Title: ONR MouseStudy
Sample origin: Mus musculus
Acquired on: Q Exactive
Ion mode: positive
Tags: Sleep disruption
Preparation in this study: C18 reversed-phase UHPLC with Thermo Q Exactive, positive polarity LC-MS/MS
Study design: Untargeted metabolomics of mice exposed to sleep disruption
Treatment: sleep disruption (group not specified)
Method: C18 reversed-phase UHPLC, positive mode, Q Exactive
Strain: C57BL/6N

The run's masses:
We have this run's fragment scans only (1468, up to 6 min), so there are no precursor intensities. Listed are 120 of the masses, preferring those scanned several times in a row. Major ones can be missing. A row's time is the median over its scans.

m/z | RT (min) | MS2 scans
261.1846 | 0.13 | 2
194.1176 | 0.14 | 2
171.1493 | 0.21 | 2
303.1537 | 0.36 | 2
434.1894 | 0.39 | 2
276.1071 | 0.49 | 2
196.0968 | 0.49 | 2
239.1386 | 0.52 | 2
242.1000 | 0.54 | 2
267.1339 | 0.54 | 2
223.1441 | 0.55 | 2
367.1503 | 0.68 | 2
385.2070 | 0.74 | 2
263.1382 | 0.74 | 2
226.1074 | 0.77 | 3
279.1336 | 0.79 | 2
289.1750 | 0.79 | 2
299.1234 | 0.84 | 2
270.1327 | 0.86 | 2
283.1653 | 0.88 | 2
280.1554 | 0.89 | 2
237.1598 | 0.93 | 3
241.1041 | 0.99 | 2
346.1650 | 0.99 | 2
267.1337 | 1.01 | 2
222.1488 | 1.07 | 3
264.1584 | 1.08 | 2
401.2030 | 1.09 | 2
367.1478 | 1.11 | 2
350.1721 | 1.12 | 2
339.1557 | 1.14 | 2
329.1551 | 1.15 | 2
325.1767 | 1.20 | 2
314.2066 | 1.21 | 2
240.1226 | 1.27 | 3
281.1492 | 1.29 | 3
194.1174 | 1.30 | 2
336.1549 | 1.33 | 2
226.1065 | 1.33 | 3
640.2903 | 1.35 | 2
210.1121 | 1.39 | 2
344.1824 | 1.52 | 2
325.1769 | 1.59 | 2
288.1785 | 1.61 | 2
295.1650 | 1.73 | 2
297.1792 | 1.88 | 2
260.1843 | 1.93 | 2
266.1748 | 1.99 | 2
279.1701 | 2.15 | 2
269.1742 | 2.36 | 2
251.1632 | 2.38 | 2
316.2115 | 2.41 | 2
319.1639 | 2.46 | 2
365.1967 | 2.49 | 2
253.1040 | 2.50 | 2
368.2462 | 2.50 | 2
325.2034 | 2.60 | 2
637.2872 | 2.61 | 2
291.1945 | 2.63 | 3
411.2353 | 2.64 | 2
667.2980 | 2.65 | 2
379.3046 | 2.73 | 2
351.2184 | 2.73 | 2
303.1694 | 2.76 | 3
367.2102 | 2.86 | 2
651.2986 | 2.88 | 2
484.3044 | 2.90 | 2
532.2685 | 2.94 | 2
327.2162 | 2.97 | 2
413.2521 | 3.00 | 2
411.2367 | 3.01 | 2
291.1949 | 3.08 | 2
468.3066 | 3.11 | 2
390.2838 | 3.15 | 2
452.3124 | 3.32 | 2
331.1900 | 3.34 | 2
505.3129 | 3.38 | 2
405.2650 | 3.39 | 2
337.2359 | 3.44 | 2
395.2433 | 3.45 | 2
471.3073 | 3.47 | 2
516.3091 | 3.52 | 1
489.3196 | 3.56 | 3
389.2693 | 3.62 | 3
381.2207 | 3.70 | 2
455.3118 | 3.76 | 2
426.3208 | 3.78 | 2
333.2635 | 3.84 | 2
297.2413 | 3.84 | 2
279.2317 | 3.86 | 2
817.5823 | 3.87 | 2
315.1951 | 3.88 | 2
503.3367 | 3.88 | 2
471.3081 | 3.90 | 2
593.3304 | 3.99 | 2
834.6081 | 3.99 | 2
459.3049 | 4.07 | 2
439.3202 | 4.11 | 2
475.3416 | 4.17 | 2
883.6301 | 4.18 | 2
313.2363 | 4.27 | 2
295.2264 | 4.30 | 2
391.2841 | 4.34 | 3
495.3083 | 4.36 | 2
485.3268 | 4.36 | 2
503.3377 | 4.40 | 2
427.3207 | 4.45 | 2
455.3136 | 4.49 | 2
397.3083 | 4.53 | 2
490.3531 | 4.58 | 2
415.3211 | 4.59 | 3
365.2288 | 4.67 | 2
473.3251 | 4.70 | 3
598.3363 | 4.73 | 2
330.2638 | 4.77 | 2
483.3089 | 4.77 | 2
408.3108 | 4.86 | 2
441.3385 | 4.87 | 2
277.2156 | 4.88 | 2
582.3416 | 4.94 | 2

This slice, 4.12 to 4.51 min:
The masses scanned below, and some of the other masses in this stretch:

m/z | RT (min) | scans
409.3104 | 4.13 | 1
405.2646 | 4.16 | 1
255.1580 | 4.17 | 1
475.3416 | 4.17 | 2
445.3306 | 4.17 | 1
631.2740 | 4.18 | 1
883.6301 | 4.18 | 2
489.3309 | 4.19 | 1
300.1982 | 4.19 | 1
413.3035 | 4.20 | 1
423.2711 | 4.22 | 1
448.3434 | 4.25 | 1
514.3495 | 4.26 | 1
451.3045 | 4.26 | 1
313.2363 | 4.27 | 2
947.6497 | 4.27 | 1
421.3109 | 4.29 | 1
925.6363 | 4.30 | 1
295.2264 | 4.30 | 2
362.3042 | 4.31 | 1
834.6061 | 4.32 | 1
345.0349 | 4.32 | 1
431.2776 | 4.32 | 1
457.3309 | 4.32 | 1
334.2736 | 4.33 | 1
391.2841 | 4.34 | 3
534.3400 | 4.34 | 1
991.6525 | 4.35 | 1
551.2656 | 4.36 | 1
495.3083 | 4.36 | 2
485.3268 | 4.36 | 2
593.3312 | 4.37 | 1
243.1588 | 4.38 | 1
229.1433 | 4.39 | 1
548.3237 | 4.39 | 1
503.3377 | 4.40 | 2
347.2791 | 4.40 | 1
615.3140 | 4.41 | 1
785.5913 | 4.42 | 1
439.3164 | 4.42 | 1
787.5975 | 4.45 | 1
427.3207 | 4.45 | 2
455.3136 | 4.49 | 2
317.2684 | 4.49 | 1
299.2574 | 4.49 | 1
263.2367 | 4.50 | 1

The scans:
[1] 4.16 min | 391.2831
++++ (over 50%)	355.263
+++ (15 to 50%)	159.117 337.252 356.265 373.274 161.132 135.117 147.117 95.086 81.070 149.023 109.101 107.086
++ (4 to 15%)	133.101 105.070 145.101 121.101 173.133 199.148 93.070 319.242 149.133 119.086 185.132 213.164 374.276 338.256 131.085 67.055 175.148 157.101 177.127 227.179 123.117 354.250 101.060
The ion is C24H39O4+. (p = 1.00). Class: Steroids and steroid derivatives.
Peak assignments: 67.055 = C5H7+ | 81.070 = C6H9+ | 93.070 = C7H9+ | 95.086 = C7H11+ | 101.060 = C5H9O2+ | 105.070 = C8H9+ | 107.086 = C8H11+ | 109.101 = C8H13+ | 119.086 = C9H11+ | 123.117 = C9H15+ | 131.085 = C10H11+ | 135.117 = C10H15+ | 145.101 = C11H13+ | 147.117 = C11H15+ | 149.023 = C8H5O3+ | 149.133 = C11H17+ | 157.101 = C12H13+ | 159.117 = C12H15+ | 161.132 = C12H17+ | 173.133 = C13H17+ | 175.148 = C13H19+ | 177.127 = C12H17O+ | 185.132 = C14H17+ | 199.148 = C15H19+ loss of C9H20O4 | 213.164 = C16H21+ loss of C8H18O4 | 227.179 = C17H23+ loss of C7H16O4 | 319.242 = C24H31+ | 337.252 = C24H33O+ loss of 3 H2O | 355.263 = C24H35O2+ loss of 2 H2O | 373.274 = C24H37O3+ loss of H2O

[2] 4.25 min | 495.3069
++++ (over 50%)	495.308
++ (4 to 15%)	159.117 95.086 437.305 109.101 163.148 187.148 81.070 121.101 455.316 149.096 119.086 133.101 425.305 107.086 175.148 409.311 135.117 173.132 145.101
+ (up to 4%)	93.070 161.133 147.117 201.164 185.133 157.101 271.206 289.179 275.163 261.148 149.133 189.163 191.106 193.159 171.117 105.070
Best ion formula, uncertain: C29H44NaO5+. (p = 0.59).
Peak assignments: 81.070 = C6H9+ | 93.070 = C7H9+ | 95.086 = C7H11+ | 105.070 = C8H9+ | 107.086 = C8H11+ | 109.101 = C8H13+ | 119.086 = C9H11+ | 135.117 = C10H15+ | 145.101 = C11H13+ | 147.117 = C11H15+ | 149.096 = C10H13O+ | 149.133 = C11H17+ | 157.101 = C12H13+ | 159.117 = C12H15+ | 161.133 = C12H17+ | 163.148 = C12H19+ | 171.117 = C13H15+ | 173.132 = C13H17+ | 175.148 = C13H19+ | 185.133 = C14H17+ | 187.148 = C14H19+ | 189.163 = C14H21+ | 191.106 = C12H15O2+ | 193.159 = C13H21O+ | 201.164 = C15H21+ | 261.148 = C16H21O3+ | 271.206 = C19H27O+ | 289.179 = C18H25O3+ | 409.311 = C28H41O2+ loss of CH3NaO3 | 455.316 = C29H43O4+ loss of HNaO | 495.308 = C29H44NaO5+ (precursor)

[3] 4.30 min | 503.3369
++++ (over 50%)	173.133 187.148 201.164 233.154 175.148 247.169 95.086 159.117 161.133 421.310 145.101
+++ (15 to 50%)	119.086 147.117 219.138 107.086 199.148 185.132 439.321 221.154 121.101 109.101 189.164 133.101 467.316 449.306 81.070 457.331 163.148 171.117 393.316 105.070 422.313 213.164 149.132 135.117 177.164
Level 3: C30H46O6 | [M+H]+ | ilexgeninA or isomer | CC1CCC2(C(=O)O)CCC3(C)C(=CCC4C5(C)CCC(O)C(C)(C(=O)O)C5CCC43C)C2C1(C)O.
Peak assignments: 81.070 = C6H9+ | 95.086 = C7H11+ | 105.070 = C8H9+ | 107.086 = C8H11+ | 109.101 = C8H13+ | 119.086 = C9H11+ | 135.117 = C10H15+ | 145.101 = C11H13+ | 147.117 = C11H15+ | 149.132 = C11H17+ | 159.117 = C12H15+ | 161.133 = C12H17+ | 163.148 = C12H19+ | 171.117 = C13H15+ | 173.133 = C13H17+ | 175.148 = C13H19+ | 177.164 = C13H21+ | 185.132 = C14H17+ | 187.148 = C14H19+ | 189.164 = C14H21+ | 199.148 = C15H19+ | 201.164 = C15H21+ | 213.164 = C16H21+ | 219.138 = C14H19O2+ | 221.154 = C14H21O2+ | 247.169 = C16H23O2+ | 393.316 = C28H41O+ loss of C2H6O5 | 421.310 = C29H41O2+ | 439.321 = C29H43O3+ loss of CH2O2 + H2O | 467.316 = C30H43O4+ loss of 2 H2O

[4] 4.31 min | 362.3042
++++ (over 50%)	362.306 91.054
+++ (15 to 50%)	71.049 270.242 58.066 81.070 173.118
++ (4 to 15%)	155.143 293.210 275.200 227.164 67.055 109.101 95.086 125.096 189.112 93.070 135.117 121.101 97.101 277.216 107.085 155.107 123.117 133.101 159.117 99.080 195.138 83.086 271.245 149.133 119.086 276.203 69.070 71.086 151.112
Best ion formula, uncertain: C23H40NO2+. (p = 0.55).
Peak assignments: 58.066 = C3H8N+ | 67.055 = C5H7+ | 69.070 = C5H9+ | 71.049 = C4H7O+ | 71.086 = C5H11+ | 81.070 = C6H9+ | 83.086 = C6H11+ | 91.054 = C7H7+ | 93.070 = C7H9+ | 95.086 = C7H11+ | 97.101 = C7H13+ | 99.080 = C6H11O+ | 107.085 = C8H11+ | 109.101 = C8H13+ | 119.086 = C9H11+ | 123.117 = C9H15+ | 125.096 = C8H13O+ | 135.117 = C10H15+ | 149.133 = C11H17+ | 151.112 = C10H15O+ | 155.107 = C9H15O2+ | 155.143 = C10H19O+ | 159.117 = C12H15+ | 195.138 = C12H19O2+ loss of C11H21N | 270.242 = C16H32NO2+ loss of C7H8 | 275.200 = C18H27O2+ loss of C5H13N | 277.216 = C18H29O2+ loss of C5H11N | 362.306 = C23H40NO2+ (precursor)

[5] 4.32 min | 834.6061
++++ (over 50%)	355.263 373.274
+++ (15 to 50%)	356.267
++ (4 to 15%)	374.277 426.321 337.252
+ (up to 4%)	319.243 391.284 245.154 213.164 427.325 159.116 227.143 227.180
The ion is C48H84NO10+. (p = 0.95).
Peak assignments: 337.252 = C24H33O+ | 355.263 = C24H35O2+ | 373.274 = C24H37O3+ | 426.321 = C24H44NO5+

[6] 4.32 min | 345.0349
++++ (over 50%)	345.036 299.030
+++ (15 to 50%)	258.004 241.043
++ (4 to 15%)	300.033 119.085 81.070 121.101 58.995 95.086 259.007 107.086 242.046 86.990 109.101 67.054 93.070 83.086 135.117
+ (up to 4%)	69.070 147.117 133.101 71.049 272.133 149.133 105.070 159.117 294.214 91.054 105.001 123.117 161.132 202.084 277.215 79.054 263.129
C16H13N2O3S2+; most likely C16H12N2O3S2 as [M+H]+. No structure assigned. (p = 0.91).
Structure candidates for C16H12N2O3S2 [M+H]+, most likely first: O=C(O)C1CSC(C2=NC3=CC(C=c4cc(O)ccc4=C3)S2)=N1, p=0.08 | COc1ccc2c(ccc3nc(C4=NC(C(=O)O)CS4)sc32)c1 (in silico), p=0.05 | none of these, p=0.87
Peak assignments: 58.995 = C2H3S+ | 67.054 = C5H7+ | 71.049 = C4H7O+ | 79.054 = C6H7+ | 86.990 = C3H3OS+ | 91.054 = C7H7+ | 105.001 = C3H5O2S+ | 105.070 = C8H9+ | 241.043 = C13H9N2OS+ loss of C3H4O2S | 258.004 = C13H8NOS2+ loss of C3H5NO2 | 299.030 = C15H11N2OS2+ loss of CH2O2 | 345.036 = C16H13N2O3S2+ (precursor)

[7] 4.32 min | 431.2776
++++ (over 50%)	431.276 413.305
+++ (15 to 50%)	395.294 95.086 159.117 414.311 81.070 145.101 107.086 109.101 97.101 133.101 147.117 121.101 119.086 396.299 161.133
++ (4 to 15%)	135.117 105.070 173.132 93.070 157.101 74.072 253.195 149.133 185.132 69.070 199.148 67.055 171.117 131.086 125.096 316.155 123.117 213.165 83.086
C24H40NaO5+; most likely C24H40O5 as [M+Na]+. No structure assigned. (p = 0.83). Class: Steroids and steroid derivatives.
Structure candidates for C24H40O5 [M+Na]+, most likely first: cholic acid, CC(CCC(=O)O)C1CCC2C3C(O)CC4CC(O)CCC4(C)C3CC(O)C12C, p=0.22 | CC(C(=O)OCCO)C1CCC2C3C(O)CC4CC(O)CCC4(C)C3CCC12C, p=0.05 | 3alpha,11beta,12beta-Trihydroxy-5beta-cholan-24-oic Acid, CC(CCC(=O)O)C1CCC2C3CCC4CC(O)CCC4(C)C3C(O)C(O)C12C, p=0.04 | 6a,12a-Dihydroxylithocholic acid, CC(CCC(=O)O)C1CCC2C3CC(O)C4CC(O)CCC4(C)C3CC(O)C12C, p=0.04 | 1,3,12-Trihydroxycholan-24-oic acid, CC(CCC(=O)O)C1CCC2C3CCC4CC(O)CC(O)C4(C)C3CC(O)C12C, p=0.03 | none of these, p=0.62
Peak assignments: 67.055 = C5H7+ | 69.070 = C5H9+ | 81.070 = C6H9+ | 83.086 = C6H11+ | 93.070 = C7H9+ | 95.086 = C7H11+ | 97.101 = C7H13+ | 105.070 = C8H9+ | 107.086 = C8H11+ | 109.101 = C8H13+ | 119.086 = C9H11+ | 123.117 = C9H15+ | 125.096 = C8H13O+ | 131.086 = C10H11+ | 135.117 = C10H15+ | 145.101 = C11H13+ | 147.117 = C11H15+ | 149.133 = C11H17+ | 157.101 = C12H13+ | 159.117 = C12H15+ | 161.133 = C12H17+ | 171.117 = C13H15+ | 173.132 = C13H17+ | 185.132 = C14H17+ | 199.148 = C15H19+ | 213.165 = C16H21+ | 431.276 = C24H40NaO5+ (precursor)

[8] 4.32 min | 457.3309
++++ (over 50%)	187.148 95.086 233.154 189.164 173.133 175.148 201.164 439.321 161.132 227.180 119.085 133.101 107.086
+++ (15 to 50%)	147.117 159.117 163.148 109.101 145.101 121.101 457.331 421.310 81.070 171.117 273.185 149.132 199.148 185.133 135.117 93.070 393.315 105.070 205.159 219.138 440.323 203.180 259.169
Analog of Platanic acid (CC(=O)C1CCC2(C(=O)O)CCC3(C)C(CCC4C5(C)CCC(O)C(C)(C)C5CCC43C)C12); mass difference -2.0157, -H2. Likely C29H44O4, observed as [M+H]+. Likely change: two fewer hydrogens (one more ring or double bond). Treat the relationship as a lead only.
Peak assignments: 81.070 = C6H9+ | 93.070 = C7H9+ | 95.086 = C7H11+ | 105.070 = C8H9+ | 107.086 = C8H11+ | 109.101 = C8H13+ | 119.085 = C9H11+ | 135.117 = C10H15+ | 145.101 = C11H13+ | 147.117 = C11H15+ | 149.132 = C11H17+ | 159.117 = C12H15+ | 161.132 = C12H17+ | 163.148 = C12H19+ | 171.117 = C13H15+ | 173.133 = C13H17+ | 175.148 = C13H19+ | 185.133 = C14H17+ | 187.148 = C14H19+ | 189.164 = C14H21+ | 199.148 = C15H19+ | 201.164 = C15H21+ | 203.180 = C15H23+ | 205.159 = C14H21O+ | 219.138 = C14H19O2+ | 233.154 = C15H21O2+ | 393.315 = C28H41O+ loss of CH2O2 + H2O | 421.310 = C29H41O2+ loss of 2 H2O | 439.321 = C29H43O3+ loss of H2O | 457.331 = C29H45O4+ (precursor)

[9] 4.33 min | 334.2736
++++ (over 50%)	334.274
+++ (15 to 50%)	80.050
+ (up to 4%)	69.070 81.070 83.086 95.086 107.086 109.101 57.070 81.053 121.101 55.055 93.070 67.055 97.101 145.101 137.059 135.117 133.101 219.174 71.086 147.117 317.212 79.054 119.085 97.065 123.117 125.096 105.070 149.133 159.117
Likely 16-pyridin-1-ium-1-ylhexadecanoic acid, O=C(O)CCCCCCCCCCCCCCC[n+]1ccccc1 or a close isomer (C21H36NO2, [M]+). (p = 0.70).
Peak assignments: 55.055 = C4H7+ | 57.070 = C4H9+ | 69.070 = C5H9+ | 80.050 = C5H6N+ | 81.070 = C6H9+ | 83.086 = C6H11+ | 95.086 = C7H11+ | 107.086 = C8H11+ | 109.101 = C8H13+ | 334.274 = C21H36NO2+ (precursor)

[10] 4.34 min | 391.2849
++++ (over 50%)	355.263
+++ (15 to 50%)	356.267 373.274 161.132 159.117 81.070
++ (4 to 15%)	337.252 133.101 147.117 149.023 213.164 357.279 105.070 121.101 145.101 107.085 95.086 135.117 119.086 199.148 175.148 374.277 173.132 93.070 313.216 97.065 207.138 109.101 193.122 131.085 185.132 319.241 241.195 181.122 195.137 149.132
Likely cholic acid, CC(CCC(=O)O)C1CCC2C3C(O)CC4CC(O)CCC4(C)C3CC(O)C12C or a close isomer (C24H40O5, [M+H-H2O]+). (p = 0.74).
Structure candidates, most likely first: cholic acid, CC(CCC(=O)O)C1CCC2C3C(O)CC4CC(O)CCC4(C)C3CC(O)C12C as [M+H-H2O]+, p=0.35 | CC(CCC(=O)O)C1CCC2C3CCC4CC(O)CCC4(C)C34OC4CC12C as [M+H]+, p=0.04 | 3beta-Hydroxy-11-oxo-5beta-cholan-24-oic Acid, CC(CCC(=O)O)C1CCC2C3CCC4CC(O)CCC4(C)C3C(=O)CC12C as [M+H]+, p=0.04 | CC(CCC(=O)O)C1CCC2C3C(O)CC4CC(O)CCC4(C)C3C(O)CC12C as [M+H-H2O]+, p=0.04 | 3alpha,12alpha,15alpha-Trihydroxy-5beta-cholan-24-oic Acid, CC(CCC(=O)O)C1CC(O)C2C3CCC4CC(O)CCC4(C)C3CC(O)C12C as [M+H-H2O]+, p=0.04 | none of these, p=0.49
Peak assignments: 81.070 = C6H9+ | 93.070 = C7H9+ | 95.086 = C7H11+ | 97.065 = C6H9O+ | 105.070 = C8H9+ | 107.085 = C8H11+ | 109.101 = C8H13+ | 119.086 = C9H11+ | 131.085 = C10H11+ | 135.117 = C10H15+ | 145.101 = C11H13+ | 147.117 = C11H15+ | 149.023 = C8H5O3+ | 149.132 = C11H17+ | 159.117 = C12H15+ | 161.132 = C12H17+ | 173.132 = C13H17+ | 175.148 = C13H19+ | 181.122 = C11H17O2+ | 185.132 = C14H17+ | 193.122 = C12H17O2+ loss of C12H22O2 | 195.137 = C12H19O2+ loss of C12H20O2 | 199.148 = C15H19+ loss of C9H20O4 | 207.138 = C13H19O2+ loss of C11H20O2 | 213.164 = C16H21+ loss of C8H18O4 | 241.195 = C18H25+ loss of C6H14O4 | 313.216 = C21H29O2+ | 319.241 = C24H31+ | 337.252 = C24H33O+ loss of 3 H2O | 355.263 = C24H35O2+ loss of 2 H2O | 373.274 = C24H37O3+ loss of H2O

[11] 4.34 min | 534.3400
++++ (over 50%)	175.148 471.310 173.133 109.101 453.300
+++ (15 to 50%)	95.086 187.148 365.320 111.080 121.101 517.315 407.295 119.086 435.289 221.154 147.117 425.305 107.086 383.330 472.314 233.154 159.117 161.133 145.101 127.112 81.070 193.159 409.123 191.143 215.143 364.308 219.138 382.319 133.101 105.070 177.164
C30H48NO7+; most likely C30H44O7 as [M+NH4]+. No structure assigned. (p = 0.73).
Peak assignments: 81.070 = C6H9+ | 95.086 = C7H11+ | 105.070 = C8H9+ | 107.086 = C8H11+ | 109.101 = C8H13+ | 111.080 = C7H11O+ | 119.086 = C9H11+ | 127.112 = C8H15O+ | 145.101 = C11H13+ | 147.117 = C11H15+ | 159.117 = C12H15+ | 161.133 = C12H17+ | 173.133 = C13H17+ | 175.148 = C13H19+ | 177.164 = C13H21+ | 187.148 = C14H19+ | 191.143 = C13H19O+ | 193.159 = C13H21O+ | 215.143 = C15H19O+ | 219.138 = C14H19O2+ | 221.154 = C14H21O2+ | 233.154 = C15H21O2+ | 365.320 = C27H41+ loss of C3H7NO7 | 383.330 = C27H43O+ loss of C3H5NO6 | 407.295 = C28H39O2+ | 425.305 = C28H41O3+ loss of C2H7NO4 | 435.289 = C29H39O3+ | 453.300 = C29H41O4+ | 471.310 = C29H43O5+ loss of CH5NO2 | 517.315 = C30H45O7+ loss of NH3

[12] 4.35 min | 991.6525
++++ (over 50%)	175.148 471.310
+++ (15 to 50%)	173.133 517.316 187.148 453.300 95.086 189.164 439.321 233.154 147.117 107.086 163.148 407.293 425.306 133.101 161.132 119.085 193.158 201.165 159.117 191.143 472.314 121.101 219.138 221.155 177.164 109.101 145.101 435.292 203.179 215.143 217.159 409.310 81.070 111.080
Small ions: 173.133 C13H17+, 163.148 C12H19+, 161.132 C12H17+, 159.117 C12H15+, 147.117 C11H15+, 145.101 C11H13+, 119.085 C9H11+, 109.101 C8H13+, 107.086 C8H11+, 95.086 C7H11+, 81.070 C6H9+. No confident formula. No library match.

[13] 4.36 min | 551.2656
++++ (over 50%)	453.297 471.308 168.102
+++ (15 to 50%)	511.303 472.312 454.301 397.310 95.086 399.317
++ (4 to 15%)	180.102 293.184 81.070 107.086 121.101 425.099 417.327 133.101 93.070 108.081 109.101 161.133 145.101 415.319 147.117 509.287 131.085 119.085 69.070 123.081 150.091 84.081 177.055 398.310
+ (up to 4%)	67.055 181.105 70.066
C27H44NaO8S+; most likely C27H44O8S as [M+Na]+. No structure assigned. This scan alone may not settle the call. (p = 0.85).
Peak assignments: 69.070 = C5H9+ | 81.070 = C6H9+ | 93.070 = C7H9+ | 95.086 = C7H11+ | 107.086 = C8H11+ | 109.101 = C8H13+ | 119.085 = C9H11+ | 123.081 = C8H11O+ | 131.085 = C10H11+ | 145.101 = C11H13+ | 147.117 = C11H15+ | 161.133 = C12H17+ | 177.055 = C10H9O3+ | 415.319 = C25H44NaO3+ loss of C2O5S | 453.297 = C27H42NaO4+ loss of H2O4S | 471.308 = C27H44NaO5+ loss of SO3

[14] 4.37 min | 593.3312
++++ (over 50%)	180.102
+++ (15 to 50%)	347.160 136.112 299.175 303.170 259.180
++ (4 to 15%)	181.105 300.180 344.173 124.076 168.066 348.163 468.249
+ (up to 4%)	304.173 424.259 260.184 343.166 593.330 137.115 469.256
[M+H]+ of C33H44N4O6; best candidate, uncertain: Urobilinogen, CCC1=C(C)C(Cc2[nH]c(Cc3[nH]c(CC4NC(=O)C(C)=C4CC)c(C)c3CCC(=O)O)c(CCC(=O)O)c2C)NC1=O. (p = 0.60).
Structure candidates for C33H44N4O6 [M+H]+, most likely first: Urobilinogen, CCC1=C(C)C(Cc2[nH]c(Cc3[nH]c(CC4NC(=O)C(C)=C4CC)c(C)c3CCC(=O)O)c(CCC(=O)O)c2C)NC1=O, p=0.60 | CCC1=C(C)C(Cc2[nH]c(Cc3[nH]c(CC4NC(=O)C(CC)=C4C)c(C)c3CCC(=O)O)c(CCC(=O)O)c2C)NC1=O, p=0.08 | none of these, p=0.32
Peak assignments: 124.076 = C7H10NO+ | 136.112 = C9H14N+ | 168.066 = C8H10NO3+ | 180.102 = C10H14NO2+ | 259.180 = C16H23N2O+ | 299.175 = C18H23N2O2+ | 303.170 = C17H23N2O3+ | 347.160 = C18H23N2O5+ | 468.249 = C26H34N3O5+ loss of C7H11NO | 593.330 = C33H45N4O6+ (precursor)

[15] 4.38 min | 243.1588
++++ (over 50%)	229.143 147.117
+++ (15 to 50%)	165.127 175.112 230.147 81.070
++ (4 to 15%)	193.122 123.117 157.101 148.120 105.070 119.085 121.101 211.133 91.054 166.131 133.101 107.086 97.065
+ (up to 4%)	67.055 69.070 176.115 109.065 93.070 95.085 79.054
A weak lead: FA 12:2;O2 methyl ester, C13H22O4, [M+H]+. (p = 0.54).
Peak assignments: 81.070 = C6H9+ loss of C7H14O4 | 91.054 = C7H7+ | 97.065 = C6H9O+ loss of C7H14O3 | 105.070 = C8H9+ | 107.086 = C8H11+ loss of C5H12O4 | 119.085 = C9H11+ | 123.117 = C9H15+ loss of C4H8O4 | 147.117 = C11H15+ | 157.101 = C12H13+ | 165.127 = C11H17O+ loss of C2H6O3 | 175.112 = C12H15O+ | 193.122 = C12H17O2+ | 211.133 = C12H19O3+ loss of CH4O | 229.143 = C12H21O4+ loss of CH2

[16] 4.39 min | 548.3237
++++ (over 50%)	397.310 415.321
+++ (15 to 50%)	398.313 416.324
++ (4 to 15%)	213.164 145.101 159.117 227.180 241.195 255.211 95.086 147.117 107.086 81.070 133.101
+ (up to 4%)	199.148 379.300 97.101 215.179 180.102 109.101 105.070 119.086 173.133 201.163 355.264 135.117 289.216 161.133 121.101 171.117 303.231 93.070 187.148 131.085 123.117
C27H50NO8S+; most likely C27H46O8S as [M+NH4]+. No structure assigned.

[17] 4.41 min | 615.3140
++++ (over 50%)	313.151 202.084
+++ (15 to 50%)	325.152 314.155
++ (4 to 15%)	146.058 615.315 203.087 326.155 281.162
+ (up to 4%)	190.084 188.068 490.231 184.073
Appears at about the same time as scan 14, and the two masses fit one molecule, C33H44N4O6, as [M+H]+ there and [M+Na]+ here. Likely Urobilinogen, CCC1=C(C)C(Cc2[nH]c(Cc3[nH]c(CC4NC(=O)C(C)=C4CC)c(C)c3CCC(=O)O)c(CCC(=O)O)c2C)NC1=O (C33H44N4O6, [M+Na]+). (p = 0.73). Class: Tetrapyrroles and derivatives.
Structure candidates for C33H44N4O6 [M+Na]+, most likely first: Urobilinogen, CCC1=C(C)C(Cc2[nH]c(Cc3[nH]c(CC4NC(=O)C(C)=C4CC)c(C)c3CCC(=O)O)c(CCC(=O)O)c2C)NC1=O, p=0.73 | CCC1=C(C)C(Cc2[nH]c(Cc3[nH]c(CC4NC(=O)C(CC)=C4C)c(C)c3CCC(=O)O)c(CCC(=O)O)c2C)NC1=O, p=0.08 | none of these, p=0.19
Peak assignments: 146.058 = C7H9NNaO+ | 202.084 = C10H13NNaO2+ | 615.315 = C33H44N4NaO6+ (precursor)

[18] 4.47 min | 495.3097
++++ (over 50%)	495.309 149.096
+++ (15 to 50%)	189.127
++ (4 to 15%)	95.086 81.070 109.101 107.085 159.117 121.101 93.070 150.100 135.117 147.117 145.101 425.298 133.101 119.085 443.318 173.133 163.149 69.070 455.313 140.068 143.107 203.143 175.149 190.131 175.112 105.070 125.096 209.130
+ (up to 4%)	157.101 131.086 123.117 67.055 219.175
C29H44NaO5+; most likely C29H44O5 as [M+Na]+. No structure assigned. (p = 0.88).
Peak assignments: 67.055 = C5H7+ | 69.070 = C5H9+ | 81.070 = C6H9+ | 93.070 = C7H9+ | 95.086 = C7H11+ | 105.070 = C8H9+ | 107.085 = C8H11+ | 109.101 = C8H13+ | 119.085 = C9H11+ | 123.117 = C9H15+ | 125.096 = C8H13O+ | 131.086 = C10H11+ | 135.117 = C10H15+ | 143.107 = C8H15O2+ | 145.101 = C11H13+ | 147.117 = C11H15+ | 149.096 = C10H13O+ | 157.101 = C12H13+ | 159.117 = C12H15+ | 163.149 = C12H19+ | 173.133 = C13H17+ | 175.112 = C12H15O+ | 175.149 = C13H19+ | 189.127 = C13H17O+ | 203.143 = C14H19O+ | 219.175 = C15H23O+ | 443.318 = C28H43O4+ loss of CHNaO | 495.309 = C29H44NaO5+ (precursor)

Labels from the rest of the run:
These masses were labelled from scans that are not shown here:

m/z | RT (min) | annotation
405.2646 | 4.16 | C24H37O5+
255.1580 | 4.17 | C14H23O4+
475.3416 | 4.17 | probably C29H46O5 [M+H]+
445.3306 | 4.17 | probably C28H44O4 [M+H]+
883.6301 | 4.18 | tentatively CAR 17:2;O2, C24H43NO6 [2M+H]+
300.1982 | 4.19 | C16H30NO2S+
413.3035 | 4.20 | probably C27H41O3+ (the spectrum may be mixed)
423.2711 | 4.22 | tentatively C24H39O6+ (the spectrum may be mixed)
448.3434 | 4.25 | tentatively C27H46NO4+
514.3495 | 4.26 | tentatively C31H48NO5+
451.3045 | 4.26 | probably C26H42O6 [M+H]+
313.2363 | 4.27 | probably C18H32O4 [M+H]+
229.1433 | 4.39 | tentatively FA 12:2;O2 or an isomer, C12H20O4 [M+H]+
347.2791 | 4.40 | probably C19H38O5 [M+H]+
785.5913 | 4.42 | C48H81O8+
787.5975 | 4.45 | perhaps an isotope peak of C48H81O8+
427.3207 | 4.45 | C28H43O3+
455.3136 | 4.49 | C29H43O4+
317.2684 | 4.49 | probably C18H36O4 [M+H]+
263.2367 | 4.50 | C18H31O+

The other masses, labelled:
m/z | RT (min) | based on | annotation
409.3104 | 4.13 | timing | probably [M+H-2H2O]+ of the molecule that gives 445.3306 (C28H44O4)
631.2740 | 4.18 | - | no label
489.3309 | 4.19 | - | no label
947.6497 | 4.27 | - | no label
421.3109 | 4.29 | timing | probably [M+H-2H2O]+ of the molecule that gives 457.3309 (C29H44O4)
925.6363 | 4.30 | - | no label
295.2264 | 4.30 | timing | probably [M+H-H2O]+ of the molecule that gives 313.2363 (C18H32O4)
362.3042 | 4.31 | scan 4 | tentatively C23H40NO2+
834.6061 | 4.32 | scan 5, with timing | probably [2M+NH4]+ of the molecule that gives 391.2841 (likely cholic acid or an isomer)
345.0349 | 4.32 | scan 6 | probably C16H12N2O3S2 [M+H]+
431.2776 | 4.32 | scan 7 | probably C24H40O5 [M+Na]+
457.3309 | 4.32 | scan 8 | probably C29H44O4 [M+H]+
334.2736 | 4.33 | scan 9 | likely 16-pyridin-1-ium-1-ylhexadecanoic acid or an isomer, C21H36NO2 [M]+
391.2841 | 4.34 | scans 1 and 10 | likely cholic acid or an isomer, C24H40O5 [M+H-H2O]+
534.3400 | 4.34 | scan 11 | probably C30H44O7 [M+NH4]+
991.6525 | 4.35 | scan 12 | no label
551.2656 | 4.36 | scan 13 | probably C27H44O8S [M+Na]+
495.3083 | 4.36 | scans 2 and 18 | probably C29H44O5 [M+Na]+
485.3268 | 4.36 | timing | probably [M+H-H2O]+ of the molecule that gives 503.3377 (tentatively ilexgeninA or an isomer)
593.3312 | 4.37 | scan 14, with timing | probably [M+H]+ of the molecule that gives 615.3140 (likely Urobilinogen)
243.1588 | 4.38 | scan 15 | tentatively FA 12:2;O2 methyl ester, C13H22O4 [M+H]+
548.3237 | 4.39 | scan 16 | probably C27H46O8S [M+NH4]+
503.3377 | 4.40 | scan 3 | tentatively ilexgeninA or an isomer, C30H46O6 [M+H]+
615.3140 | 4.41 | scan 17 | likely Urobilinogen, C33H44N4O6 [M+Na]+
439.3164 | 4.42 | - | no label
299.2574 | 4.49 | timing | probably [M+H-H2O]+ of the molecule that gives 317.2684 (C18H36O4)

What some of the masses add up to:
- At 4.17 min, 2 masses probably come from one molecule, C28H44O4: 445.3306 [M+H]+ and 409.3104 [M+H-2H2O]+.
- At 4.27 min, 2 masses probably come from one molecule, C18H32O4: 313.2363 [M+H]+ and 295.2264 [M+H-H2O]+.
- At 4.32 min, 2 masses probably come from one molecule, C29H44O4: 457.3309 [M+H]+ and 421.3109 [M+H-2H2O]+.
- At 4.34 min, 2 masses probably come from one molecule, likely cholic acid or an isomer (C24H40O5): 391.2841 [M+H-H2O]+ and 834.6061 [2M+NH4]+.
- At 4.40 min, 2 masses probably come from one molecule, tentatively ilexgeninA or an isomer (C30H46O6): 503.3377 [M+H]+ and 485.3268 [M+H-H2O]+.
- At 4.41 min, 2 masses probably come from one molecule, likely Urobilinogen (C33H44N4O6): 615.3140 [M+Na]+ and 593.3312 [M+H]+.
- At 4.49 min, 2 masses probably come from one molecule, C18H36O4: 317.2684 [M+H]+ and 299.2574 [M+H-H2O]+.